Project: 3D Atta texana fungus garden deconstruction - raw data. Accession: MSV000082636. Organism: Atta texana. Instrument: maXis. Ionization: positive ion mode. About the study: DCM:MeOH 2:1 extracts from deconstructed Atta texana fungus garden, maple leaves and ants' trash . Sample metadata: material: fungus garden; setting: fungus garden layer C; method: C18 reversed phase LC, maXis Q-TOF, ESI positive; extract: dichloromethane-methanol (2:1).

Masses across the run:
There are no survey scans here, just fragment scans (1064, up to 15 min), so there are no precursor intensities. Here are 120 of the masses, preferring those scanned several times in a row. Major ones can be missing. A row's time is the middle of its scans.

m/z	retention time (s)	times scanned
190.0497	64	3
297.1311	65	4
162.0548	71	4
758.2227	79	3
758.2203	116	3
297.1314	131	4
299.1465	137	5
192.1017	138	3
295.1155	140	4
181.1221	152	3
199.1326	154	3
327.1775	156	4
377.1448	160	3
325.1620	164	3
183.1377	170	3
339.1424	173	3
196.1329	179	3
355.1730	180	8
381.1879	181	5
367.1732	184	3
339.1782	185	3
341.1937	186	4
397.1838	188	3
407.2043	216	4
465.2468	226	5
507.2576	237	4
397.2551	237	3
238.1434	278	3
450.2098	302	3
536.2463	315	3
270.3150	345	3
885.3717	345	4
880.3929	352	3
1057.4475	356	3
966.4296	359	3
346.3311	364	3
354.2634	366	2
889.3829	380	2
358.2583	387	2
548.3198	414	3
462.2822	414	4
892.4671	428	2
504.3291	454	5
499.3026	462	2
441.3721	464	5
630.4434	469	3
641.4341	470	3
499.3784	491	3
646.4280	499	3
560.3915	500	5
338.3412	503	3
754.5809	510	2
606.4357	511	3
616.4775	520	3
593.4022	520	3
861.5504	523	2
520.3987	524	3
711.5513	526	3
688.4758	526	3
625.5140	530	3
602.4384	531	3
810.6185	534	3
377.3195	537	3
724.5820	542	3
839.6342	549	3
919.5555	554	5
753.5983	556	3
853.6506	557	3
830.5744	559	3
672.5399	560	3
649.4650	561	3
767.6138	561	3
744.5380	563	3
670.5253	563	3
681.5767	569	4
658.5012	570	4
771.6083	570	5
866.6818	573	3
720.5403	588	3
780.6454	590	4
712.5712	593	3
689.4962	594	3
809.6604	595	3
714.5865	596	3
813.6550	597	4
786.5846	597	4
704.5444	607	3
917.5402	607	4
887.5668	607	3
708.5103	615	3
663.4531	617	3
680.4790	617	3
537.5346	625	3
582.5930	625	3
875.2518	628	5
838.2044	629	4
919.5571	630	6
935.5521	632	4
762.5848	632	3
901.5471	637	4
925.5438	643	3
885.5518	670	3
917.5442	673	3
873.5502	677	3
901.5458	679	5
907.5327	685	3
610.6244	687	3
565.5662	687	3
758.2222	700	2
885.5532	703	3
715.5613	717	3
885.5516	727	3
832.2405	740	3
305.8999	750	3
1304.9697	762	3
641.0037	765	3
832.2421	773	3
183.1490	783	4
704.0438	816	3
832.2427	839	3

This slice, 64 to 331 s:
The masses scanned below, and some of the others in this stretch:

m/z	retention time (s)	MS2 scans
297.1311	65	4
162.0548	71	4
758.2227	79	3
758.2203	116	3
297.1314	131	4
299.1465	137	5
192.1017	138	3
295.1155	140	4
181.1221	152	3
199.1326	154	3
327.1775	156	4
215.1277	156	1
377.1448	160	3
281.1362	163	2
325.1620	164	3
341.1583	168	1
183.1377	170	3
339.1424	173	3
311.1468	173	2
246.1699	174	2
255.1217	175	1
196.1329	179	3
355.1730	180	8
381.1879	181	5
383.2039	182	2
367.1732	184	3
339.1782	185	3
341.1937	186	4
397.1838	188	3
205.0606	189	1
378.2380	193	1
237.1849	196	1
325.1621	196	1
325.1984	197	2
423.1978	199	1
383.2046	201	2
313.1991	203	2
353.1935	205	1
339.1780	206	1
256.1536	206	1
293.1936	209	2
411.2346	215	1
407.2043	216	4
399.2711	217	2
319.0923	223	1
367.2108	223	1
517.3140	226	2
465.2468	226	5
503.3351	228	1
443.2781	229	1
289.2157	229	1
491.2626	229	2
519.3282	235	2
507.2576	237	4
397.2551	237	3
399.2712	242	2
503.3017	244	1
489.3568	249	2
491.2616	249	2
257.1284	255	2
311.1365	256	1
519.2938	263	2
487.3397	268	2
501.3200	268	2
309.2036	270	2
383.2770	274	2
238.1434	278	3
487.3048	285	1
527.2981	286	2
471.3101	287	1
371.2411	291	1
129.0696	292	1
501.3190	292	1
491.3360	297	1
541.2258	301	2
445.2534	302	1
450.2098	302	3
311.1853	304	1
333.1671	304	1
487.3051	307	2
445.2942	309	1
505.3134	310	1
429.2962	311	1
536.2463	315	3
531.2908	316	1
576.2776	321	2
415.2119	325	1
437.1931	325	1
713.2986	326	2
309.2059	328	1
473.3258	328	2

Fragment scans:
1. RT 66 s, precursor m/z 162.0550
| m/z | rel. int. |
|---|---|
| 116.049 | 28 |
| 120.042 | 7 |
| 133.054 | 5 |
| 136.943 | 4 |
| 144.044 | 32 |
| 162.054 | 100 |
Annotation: The ion is C9H8NO2+. May be an in-source fragment.
Assigned peaks: 116.049 = C8H6N+ | 144.044 = C9H6NO+ | 162.054 = C9H8NO2+ precursor

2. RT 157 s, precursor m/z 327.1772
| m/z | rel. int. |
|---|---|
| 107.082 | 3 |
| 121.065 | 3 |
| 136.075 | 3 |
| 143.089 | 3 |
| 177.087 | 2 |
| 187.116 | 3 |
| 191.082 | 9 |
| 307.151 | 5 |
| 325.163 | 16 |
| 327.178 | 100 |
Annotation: Tentative composition C16H24N4NaO2+. This scan alone may not settle the call.

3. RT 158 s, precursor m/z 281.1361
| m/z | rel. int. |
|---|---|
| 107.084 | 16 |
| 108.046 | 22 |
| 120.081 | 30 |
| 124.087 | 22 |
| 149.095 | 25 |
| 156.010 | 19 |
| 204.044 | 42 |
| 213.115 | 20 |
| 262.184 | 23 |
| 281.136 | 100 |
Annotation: Losses from the precursor: C5H8O4 to 149.095. By mass alone: 124.087 C6H10N3+, 120.081 C8H10N+.

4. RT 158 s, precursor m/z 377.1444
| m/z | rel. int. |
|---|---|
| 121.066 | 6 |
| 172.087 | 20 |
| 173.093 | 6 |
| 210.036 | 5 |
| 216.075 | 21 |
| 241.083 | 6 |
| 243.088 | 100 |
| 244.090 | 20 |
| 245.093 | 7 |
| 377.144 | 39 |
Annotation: Tentatively Riboflavin, Cc1cc2nc3c(=O)[nH]c(=O)nc-3n(CC(O)C(O)C(O)CO)c2cc1C (C17H20N4O6, [M+H]+).
Possible structures for C17H20N4O6 [M+H]+ (probability): 0.58 Riboflavin, Cc1cc2nc3c(=O)[nH]c(=O)nc-3n(CC(O)C(O)C(O)CO)c2cc1C | 0.07 Cc1ccc2c(nc3c(=O)[nH]c(=O)nc-3n2CC(O)C(O)C(O)CO)c1C | 0.35 something else
Assigned peaks: 172.087 = C10H10N3+ | 216.075 = C8H12N2O5+• | 243.088 = C12H11N4O2+ | 377.144 = C17H21N4O6+ precursor

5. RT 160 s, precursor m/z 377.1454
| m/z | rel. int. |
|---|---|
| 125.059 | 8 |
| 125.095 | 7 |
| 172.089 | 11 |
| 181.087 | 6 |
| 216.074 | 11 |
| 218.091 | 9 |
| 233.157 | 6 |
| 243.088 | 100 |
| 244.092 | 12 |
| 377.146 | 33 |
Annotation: [M+H]+ of C17H20N4O6: Riboflavin, Cc1cc2nc3c(=O)[nH]c(=O)nc-3n(CC(O)C(O)C(O)CO)c2cc1C, or an isomer much like it.
Possible structures for C17H20N4O6 [M+H]+ (probability): 0.46 Riboflavin, Cc1cc2nc3c(=O)[nH]c(=O)nc-3n(CC(O)C(O)C(O)CO)c2cc1C | 0.12 Cc1cc2nc(-c3nnco3)c(=O)n(CC(O)C(O)C(O)CO)c2cc1C | 0.08 Cc1cccc2c1nc1c(=O)n(C)c(=O)nc-1n2CC(O)C(O)C(O)CO | 0.08 Cc1cc2nc3[nH]c(=O)n(CC(O)C(O)C(O)CO)c(=O)c3nc2cc1C | 0.26 something else
Assigned peaks: 125.059 = C7H9O2+ | 125.095 = C8H13O+ | 172.089 = C12H12O+• | 181.087 = C10H13O3+ | 216.074 = C8H12N2O5+• | 218.091 = C11H12N3O2+ | 243.088 = C12H11N4O2+ | 377.146 = C17H21N4O6+ precursor

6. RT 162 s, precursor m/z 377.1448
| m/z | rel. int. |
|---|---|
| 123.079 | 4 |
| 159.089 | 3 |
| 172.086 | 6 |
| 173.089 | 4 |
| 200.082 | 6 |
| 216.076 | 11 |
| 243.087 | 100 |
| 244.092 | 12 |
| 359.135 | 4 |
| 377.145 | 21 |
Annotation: [M+H]+ of C17H20N4O6. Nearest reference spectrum Riboflavin, Cc1cc2nc3c(=O)[nH]c(=O)nc-3n(CC(O)C(O)C(O)CO)c2cc1C; the fit is partial, so an isomer is as likely.
Assigned peaks: 172.086 = C10H10N3+ | 200.082 = C11H10N3O+ | 216.076 = C11H10N3O2+ | 359.135 = C17H19N4O5+ | 377.145 = C17H21N4O6+ precursor

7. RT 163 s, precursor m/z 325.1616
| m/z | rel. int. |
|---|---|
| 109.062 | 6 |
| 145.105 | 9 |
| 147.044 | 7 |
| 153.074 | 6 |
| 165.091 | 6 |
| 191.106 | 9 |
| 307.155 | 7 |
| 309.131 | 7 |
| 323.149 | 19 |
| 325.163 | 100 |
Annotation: Unassigned.

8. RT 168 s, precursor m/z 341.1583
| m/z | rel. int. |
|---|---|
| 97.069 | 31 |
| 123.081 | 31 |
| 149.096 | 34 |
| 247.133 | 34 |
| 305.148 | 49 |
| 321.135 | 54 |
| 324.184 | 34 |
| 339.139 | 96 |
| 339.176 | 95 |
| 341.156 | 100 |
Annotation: By mass alone: 123.081 C8H11O+.

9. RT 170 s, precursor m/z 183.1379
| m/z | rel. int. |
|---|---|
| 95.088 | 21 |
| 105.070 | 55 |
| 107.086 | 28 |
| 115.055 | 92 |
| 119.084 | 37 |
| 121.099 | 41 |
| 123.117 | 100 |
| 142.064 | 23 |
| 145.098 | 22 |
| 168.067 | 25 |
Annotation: C11H19O2+; most likely C11H18O2 as [M+H]+. No structure assigned.

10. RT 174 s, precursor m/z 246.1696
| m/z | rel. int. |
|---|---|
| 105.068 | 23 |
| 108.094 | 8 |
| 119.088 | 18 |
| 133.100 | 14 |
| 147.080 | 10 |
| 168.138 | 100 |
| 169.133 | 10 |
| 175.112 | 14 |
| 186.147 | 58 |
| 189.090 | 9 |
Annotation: The ion is C12H24NO4+.
Assigned peaks: 147.080 = C10H11O+ | 168.138 = C10H18NO+ | 175.112 = C12H15O+

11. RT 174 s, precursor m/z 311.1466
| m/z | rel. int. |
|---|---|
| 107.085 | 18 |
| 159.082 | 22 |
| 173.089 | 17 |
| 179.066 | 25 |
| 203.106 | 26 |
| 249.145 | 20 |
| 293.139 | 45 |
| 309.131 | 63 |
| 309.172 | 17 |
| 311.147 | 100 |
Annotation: Tentative composition C14H24NaO6+.

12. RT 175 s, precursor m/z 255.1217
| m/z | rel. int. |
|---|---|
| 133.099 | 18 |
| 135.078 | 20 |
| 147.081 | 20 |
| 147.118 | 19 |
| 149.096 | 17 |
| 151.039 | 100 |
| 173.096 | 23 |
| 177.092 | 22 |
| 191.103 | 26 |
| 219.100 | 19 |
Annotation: Tentative composition C13H19O5+.
Assigned peaks: 147.081 = C10H11O+ | 149.096 = C10H13O+ | 151.039 = C8H7O3+ | 173.096 = C12H13O+

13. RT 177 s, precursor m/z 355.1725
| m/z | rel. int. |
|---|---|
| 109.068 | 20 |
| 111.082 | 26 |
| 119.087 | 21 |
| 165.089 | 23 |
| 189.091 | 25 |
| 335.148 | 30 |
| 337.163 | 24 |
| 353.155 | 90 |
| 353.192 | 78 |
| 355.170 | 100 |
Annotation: Losses from the precursor: H2O to 337.163.

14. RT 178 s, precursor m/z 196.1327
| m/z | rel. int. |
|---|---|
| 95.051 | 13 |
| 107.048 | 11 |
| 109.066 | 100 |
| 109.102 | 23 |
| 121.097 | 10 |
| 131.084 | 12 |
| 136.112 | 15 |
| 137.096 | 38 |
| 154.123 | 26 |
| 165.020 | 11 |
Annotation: The ion is C11H18NO2+. This scan alone may not settle the call.

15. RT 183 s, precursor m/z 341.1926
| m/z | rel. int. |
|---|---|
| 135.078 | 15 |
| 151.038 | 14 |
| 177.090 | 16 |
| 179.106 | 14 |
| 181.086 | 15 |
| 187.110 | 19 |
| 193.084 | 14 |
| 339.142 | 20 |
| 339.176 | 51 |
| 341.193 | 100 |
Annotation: No annotation.

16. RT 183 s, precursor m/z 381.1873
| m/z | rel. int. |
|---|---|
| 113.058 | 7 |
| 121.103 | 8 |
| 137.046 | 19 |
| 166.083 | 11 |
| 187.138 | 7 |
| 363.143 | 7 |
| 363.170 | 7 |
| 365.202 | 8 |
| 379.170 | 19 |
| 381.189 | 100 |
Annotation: Tentative composition C18H30NaO7+. This scan alone may not settle the call.

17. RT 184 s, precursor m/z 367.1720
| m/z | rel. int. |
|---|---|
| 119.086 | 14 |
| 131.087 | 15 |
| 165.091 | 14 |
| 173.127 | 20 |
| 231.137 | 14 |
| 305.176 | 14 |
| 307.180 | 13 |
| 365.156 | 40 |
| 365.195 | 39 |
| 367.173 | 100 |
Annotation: Tentative composition C17H28NaO7+. This scan alone may not settle the call.

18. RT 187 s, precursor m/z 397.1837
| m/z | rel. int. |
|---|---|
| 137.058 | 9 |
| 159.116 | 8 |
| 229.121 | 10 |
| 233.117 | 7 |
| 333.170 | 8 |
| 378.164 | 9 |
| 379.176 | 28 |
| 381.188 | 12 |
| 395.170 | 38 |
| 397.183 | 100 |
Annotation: Tentative composition C18H30NaO8+. This scan alone may not settle the call.

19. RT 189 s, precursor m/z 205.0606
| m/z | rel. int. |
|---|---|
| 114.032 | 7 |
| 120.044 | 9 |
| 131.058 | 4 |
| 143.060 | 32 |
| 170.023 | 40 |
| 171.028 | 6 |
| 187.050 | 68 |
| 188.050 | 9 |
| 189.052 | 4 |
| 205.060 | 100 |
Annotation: Tentatively 2-amino-4-oxo-1H-quinoline-3-carboxylic acid, Nc1[nH]c2ccccc2c(=O)c1C(=O)O (C10H8N2O3, [M+H]+). Class: Quinolines and derivatives.
Possible structures for C10H8N2O3 [M+H]+ (probability): 0.61 2-amino-4-oxo-1H-quinoline-3-carboxylic acid, Nc1[nH]c2ccccc2c(=O)c1C(=O)O | 0.39 something else
Assigned peaks: 120.044 = C7H6NO+ | 143.060 = C9H7N2+ | 187.050 = C10H7N2O2+ | 205.060 = C10H9N2O3+ precursor

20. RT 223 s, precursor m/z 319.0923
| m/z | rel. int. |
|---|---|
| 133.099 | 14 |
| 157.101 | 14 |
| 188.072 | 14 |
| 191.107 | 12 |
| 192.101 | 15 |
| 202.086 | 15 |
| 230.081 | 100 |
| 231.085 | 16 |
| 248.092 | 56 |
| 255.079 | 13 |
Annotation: Tentative composition C15H15N2O6+.
Assigned peaks: 157.101 = C12H13+ | 191.107 = C12H15O2+ | 202.086 = C12H12NO2+ | 230.081 = C13H12NO3+ | 248.092 = C13H14NO4+

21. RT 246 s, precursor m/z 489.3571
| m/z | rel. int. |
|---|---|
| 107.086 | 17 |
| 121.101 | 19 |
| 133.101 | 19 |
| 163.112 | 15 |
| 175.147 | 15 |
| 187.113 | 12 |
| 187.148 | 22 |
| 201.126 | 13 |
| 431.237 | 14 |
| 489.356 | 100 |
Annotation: The ion is C30H49O5+.
Possible structures for C30H48O5 [M+H]+ (probability): 0.35 euscaphic acid, CC1CCC2(C(=O)O)CCC3(C)C(=CCC4C5(C)CC(O)C(O)C(C)(C)C5CCC43C)C2C1(C)O | 0.65 something else
Assigned peaks: 107.086 = C8H11+ | 121.101 = C9H13+ | 133.101 = C10H13+ | 163.112 = C11H15O+ | 175.147 = C13H19+ | 187.148 = C14H19+ | 489.356 = C30H49O5+ precursor

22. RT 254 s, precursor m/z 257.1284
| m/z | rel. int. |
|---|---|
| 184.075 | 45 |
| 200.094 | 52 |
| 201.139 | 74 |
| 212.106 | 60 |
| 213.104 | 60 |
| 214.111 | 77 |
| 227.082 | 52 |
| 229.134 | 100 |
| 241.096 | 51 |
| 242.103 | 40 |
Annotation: Level 4: C15H17N2O2+.
Assigned peaks: 184.075 = C12H10NO+ | 200.094 = C12H12N2O+• | 201.139 = C13H17N2+ | 212.106 = C14H14NO+ | 214.111 = C13H14N2O+• | 227.082 = C13H11N2O2+ | 229.134 = C14H17N2O+ | 241.096 = C14H13N2O2+

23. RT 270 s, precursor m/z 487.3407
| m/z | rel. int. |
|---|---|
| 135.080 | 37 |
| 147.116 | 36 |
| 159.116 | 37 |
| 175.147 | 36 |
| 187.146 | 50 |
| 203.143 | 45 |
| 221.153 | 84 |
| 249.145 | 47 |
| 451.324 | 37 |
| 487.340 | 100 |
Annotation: The ion is C30H47O5+.
Assigned peaks: 135.080 = C9H11O+ | 147.116 = C11H15+ | 159.116 = C12H15+ | 203.143 = C14H19O+ | 221.153 = C14H21O2+ | 487.340 = C30H47O5+ precursor

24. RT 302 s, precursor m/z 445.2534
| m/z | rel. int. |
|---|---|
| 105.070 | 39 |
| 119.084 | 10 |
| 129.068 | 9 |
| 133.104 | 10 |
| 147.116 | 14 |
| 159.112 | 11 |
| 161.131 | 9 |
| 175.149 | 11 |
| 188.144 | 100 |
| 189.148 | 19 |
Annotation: By mass alone: 105.070 C8H9+.

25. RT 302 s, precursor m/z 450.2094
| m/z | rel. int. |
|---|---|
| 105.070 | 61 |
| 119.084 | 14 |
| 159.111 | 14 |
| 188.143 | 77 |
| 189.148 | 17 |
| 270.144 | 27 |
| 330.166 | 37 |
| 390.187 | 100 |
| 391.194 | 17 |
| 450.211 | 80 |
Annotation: Losses from the precursor: C2H4O2 to 390.187. By mass alone: 105.070 C8H9+.

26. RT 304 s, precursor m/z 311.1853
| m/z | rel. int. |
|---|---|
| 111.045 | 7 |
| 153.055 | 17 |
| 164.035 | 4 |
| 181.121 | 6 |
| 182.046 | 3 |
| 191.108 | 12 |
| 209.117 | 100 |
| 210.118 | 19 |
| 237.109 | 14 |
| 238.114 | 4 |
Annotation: Tentative composition C17H27O5+. This scan alone may not settle the call.
Assigned peaks: 153.055 = C8H9O3+ | 209.117 = C12H17O3+

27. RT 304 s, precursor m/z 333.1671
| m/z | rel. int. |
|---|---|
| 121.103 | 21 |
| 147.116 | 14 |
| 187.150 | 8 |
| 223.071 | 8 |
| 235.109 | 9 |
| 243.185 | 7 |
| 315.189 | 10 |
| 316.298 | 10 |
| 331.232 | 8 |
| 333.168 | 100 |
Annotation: Tentative composition C17H26NaO5+. This ion alone may not settle the call.

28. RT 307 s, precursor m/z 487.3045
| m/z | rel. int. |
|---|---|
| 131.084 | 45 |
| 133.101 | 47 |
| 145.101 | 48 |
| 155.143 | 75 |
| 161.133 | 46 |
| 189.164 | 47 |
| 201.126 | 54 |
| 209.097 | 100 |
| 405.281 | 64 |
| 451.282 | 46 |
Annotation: Tentative composition C29H43O6+.
Assigned peaks: 133.101 = C10H13+ | 145.101 = C11H13+ | 155.143 = C10H19O+ | 161.133 = C12H17+ | 189.164 = C14H21+ | 209.097 = C15H13O+ | 451.282 = C29H39O4+

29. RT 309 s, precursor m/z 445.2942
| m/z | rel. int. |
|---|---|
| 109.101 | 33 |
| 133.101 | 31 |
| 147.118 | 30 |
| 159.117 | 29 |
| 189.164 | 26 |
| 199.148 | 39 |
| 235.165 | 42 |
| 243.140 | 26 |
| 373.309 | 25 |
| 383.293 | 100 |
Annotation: The ion is C27H41O5+.
Assigned peaks: 109.101 = C8H13+ | 133.101 = C10H13+ | 159.117 = C12H15+ | 189.164 = C14H21+ | 199.148 = C15H19+ | 373.309 = C25H41O2+ | 383.293 = C26H39O2+

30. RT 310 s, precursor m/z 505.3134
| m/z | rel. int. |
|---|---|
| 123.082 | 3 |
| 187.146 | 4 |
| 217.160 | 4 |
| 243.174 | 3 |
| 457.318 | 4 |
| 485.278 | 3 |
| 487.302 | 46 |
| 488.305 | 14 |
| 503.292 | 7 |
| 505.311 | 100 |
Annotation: Tentative composition C27H46NaO7+.
Assigned peaks: 217.160 = C15H21O+ | 243.174 = C17H23O+ | 457.318 = C25H45O7+ | 487.302 = C27H44NaO6+ | 505.311 = C27H46NaO7+ precursor

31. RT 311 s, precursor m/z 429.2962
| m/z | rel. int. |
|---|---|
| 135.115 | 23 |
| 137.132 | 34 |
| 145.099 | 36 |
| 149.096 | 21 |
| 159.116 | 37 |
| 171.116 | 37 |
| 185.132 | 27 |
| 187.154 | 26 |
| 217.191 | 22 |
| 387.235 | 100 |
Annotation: By mass alone: 159.116 C12H15+, 149.096 C10H13O+, 137.132 C10H17+.

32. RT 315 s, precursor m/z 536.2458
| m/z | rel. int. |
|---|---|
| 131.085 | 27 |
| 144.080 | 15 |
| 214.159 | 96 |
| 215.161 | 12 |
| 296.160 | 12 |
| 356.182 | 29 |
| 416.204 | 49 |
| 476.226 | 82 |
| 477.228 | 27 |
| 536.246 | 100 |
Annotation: Losses from the precursor: C2H4O2 to 476.226, C6H12O6 to 356.182. By mass alone: 144.080 C10H10N+, 131.085 C10H11+.

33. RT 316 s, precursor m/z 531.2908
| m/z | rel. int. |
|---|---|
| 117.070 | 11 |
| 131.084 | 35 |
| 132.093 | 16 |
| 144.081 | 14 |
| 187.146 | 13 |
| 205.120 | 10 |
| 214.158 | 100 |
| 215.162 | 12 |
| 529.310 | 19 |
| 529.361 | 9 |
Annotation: By mass alone: 144.081 C10H10N+, 117.070 C9H9+.

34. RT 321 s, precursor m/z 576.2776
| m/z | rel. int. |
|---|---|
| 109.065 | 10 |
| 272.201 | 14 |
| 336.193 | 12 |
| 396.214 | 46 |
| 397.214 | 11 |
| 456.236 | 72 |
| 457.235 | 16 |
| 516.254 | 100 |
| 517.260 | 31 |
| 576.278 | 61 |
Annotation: Tentative composition C29H39N5NaO6+. This scan alone may not settle the call.
Assigned peaks: 109.065 = C7H9O+ | 272.201 = C18H26NO+ | 576.278 = C29H39N5NaO6+ precursor

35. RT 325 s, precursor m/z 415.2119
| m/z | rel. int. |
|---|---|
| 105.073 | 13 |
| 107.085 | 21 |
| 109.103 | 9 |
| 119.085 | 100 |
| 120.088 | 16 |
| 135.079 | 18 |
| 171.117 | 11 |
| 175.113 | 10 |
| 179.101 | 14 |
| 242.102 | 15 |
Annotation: Tentative composition C24H31O6+.
Possible structures for C24H30O6 [M+H]+ (probability): 0.15 Dimethyldibenzylidene sorbitol, Cc1ccc(C2OC3COC(c4ccc(C)c(C)c4)OC3C(C(O)CO)O2)cc1C | 0.85 something else
Assigned peaks: 107.085 = C8H11+ | 119.085 = C9H11+ | 171.117 = C13H15+

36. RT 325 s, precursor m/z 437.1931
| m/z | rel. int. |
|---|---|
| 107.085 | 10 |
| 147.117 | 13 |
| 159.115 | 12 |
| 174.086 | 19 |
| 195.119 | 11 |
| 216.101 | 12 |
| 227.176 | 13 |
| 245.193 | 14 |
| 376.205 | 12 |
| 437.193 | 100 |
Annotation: Tentative composition C24H30NaO6+. This scan alone may not settle the call.

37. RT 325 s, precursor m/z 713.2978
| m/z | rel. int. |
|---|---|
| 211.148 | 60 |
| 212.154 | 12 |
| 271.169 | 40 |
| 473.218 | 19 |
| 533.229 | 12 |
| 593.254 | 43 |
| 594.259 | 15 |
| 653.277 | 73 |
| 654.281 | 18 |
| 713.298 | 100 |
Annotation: Tentative composition C32H50NaO16+. This scan alone may not settle the call.
Assigned peaks: 211.148 = C16H19+ | 271.169 = C18H23O2+ | 593.254 = C28H42NaO12+ | 653.277 = C30H46NaO14+ | 713.298 = C32H50NaO16+ precursor

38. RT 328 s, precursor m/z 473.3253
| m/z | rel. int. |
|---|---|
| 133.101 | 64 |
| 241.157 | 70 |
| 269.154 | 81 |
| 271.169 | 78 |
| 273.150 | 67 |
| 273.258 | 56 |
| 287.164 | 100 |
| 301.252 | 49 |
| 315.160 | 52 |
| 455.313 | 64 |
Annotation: The ion is C29H45O5+. This scan alone may not settle the call.
Possible structures for C29H44O5 [M+H]+ (probability): 0.17 CC(=O)C1CCC2(C(=O)O)CCC3(C)C(CCC4C5(C)CCC(=O)C(C)(C)C5C(O)CC43C)C12 | 0.83 something else
Assigned peaks: 133.101 = C10H13+ | 269.154 = C18H21O2+ | 271.169 = C18H23O2+ | 273.258 = C20H33+ | 287.164 = C18H23O3+ | 301.252 = C21H33O+ | 315.160 = C19H23O4+ | 455.313 = C29H43O4+

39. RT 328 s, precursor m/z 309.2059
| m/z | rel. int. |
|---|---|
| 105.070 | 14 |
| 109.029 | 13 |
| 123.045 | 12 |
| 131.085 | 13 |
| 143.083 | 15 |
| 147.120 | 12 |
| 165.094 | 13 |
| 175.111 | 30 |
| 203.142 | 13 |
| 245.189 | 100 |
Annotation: The ion is C18H29O4+. This scan alone may not settle the call.
Assigned peaks: 105.070 = C8H9+ | 109.029 = C6H5O2+ | 131.085 = C10H11+ | 175.111 = C12H15O+ | 203.142 = C14H19O+ | 245.189 = C17H25O+

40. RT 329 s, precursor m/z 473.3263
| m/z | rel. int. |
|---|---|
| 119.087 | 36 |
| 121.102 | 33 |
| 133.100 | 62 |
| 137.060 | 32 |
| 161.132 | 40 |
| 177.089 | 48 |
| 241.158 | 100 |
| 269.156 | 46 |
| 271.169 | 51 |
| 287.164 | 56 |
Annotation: The ion is C29H45O5+.
Possible structures for C29H44O5 [M+H]+ (probability): 0.14 CCCCCCCCCCC(=O)OC1C=CC(=O)C2(CC(=O)OC2C=C(C)CCC=C(C)C)C1 | 0.86 something else
Assigned peaks: 121.102 = C9H13+ | 133.100 = C10H13+ | 137.060 = C8H9O2+ | 161.132 = C12H17+ | 241.158 = C17H21O+ | 271.169 = C18H23O2+ | 287.164 = C18H23O3+

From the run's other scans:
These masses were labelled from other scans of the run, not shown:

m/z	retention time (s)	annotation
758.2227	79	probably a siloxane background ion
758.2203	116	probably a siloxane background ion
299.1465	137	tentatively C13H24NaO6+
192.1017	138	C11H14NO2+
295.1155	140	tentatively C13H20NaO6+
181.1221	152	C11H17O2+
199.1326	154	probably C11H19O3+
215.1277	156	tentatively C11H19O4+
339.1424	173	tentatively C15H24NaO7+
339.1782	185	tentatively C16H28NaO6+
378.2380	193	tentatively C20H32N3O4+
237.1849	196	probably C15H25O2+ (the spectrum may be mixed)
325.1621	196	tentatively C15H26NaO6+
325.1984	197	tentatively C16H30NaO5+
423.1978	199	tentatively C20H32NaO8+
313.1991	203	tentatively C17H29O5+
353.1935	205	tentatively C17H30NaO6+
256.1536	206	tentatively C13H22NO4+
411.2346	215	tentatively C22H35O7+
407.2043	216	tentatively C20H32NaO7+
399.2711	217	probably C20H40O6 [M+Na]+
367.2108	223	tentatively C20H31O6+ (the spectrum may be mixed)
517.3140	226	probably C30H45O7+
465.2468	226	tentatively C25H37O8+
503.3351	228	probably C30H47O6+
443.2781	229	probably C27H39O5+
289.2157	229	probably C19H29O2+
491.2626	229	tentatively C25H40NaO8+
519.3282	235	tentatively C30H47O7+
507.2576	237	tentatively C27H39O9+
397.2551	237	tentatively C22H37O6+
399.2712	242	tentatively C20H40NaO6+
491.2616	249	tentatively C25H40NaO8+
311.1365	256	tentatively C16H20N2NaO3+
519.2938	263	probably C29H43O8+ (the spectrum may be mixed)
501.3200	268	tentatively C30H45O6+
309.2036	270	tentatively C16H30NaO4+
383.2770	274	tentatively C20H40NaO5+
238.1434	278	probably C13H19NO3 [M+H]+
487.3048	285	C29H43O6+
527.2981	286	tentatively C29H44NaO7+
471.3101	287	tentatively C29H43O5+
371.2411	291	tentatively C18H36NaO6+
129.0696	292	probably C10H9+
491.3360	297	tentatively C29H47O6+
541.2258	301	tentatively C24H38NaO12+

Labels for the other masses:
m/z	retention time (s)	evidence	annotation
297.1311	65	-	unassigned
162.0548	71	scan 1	C9H8NO2+
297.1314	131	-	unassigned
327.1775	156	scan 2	tentatively C16H24N4NaO2+
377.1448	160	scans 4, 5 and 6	Riboflavin or an isomer, C17H20N4O6 [M+H]+
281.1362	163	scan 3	unassigned
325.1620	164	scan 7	unassigned
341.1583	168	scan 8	unassigned
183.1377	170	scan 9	probably C11H18O2 [M+H]+
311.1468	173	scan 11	tentatively C14H24NaO6+
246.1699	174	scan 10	C12H24NO4+
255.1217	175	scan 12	tentatively C13H19O5+
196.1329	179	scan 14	probably C11H18NO2+
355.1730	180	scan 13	unassigned
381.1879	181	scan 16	tentatively C18H30NaO7+
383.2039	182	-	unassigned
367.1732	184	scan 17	tentatively C17H28NaO7+
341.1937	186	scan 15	unassigned
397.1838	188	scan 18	tentatively C18H30NaO8+
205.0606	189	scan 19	tentatively 2-amino-4-oxo-1H-quinoline-3-carboxylic acid, C10H8N2O3 [M+H]+
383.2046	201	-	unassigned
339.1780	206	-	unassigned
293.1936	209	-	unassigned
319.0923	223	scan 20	tentatively C15H15N2O6+
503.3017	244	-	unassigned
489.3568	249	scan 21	C30H49O5+
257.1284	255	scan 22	C15H17N2O2+
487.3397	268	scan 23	C30H47O5+
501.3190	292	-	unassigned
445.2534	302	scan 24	unassigned
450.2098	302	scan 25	unassigned
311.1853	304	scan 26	tentatively C17H27O5+
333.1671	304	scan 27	tentatively C17H26NaO5+
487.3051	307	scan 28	tentatively C29H43O6+
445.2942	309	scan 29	C27H41O5+
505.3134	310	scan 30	tentatively C27H46NaO7+
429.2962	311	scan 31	unassigned
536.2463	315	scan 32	unassigned
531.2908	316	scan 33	unassigned
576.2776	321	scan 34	tentatively C29H39N5NaO6+
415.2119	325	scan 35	tentatively C24H31O6+
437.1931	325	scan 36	tentatively C24H30NaO6+
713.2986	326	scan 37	tentatively C32H50NaO16+
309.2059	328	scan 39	probably C18H29O4+
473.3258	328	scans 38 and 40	probably C29H45O5+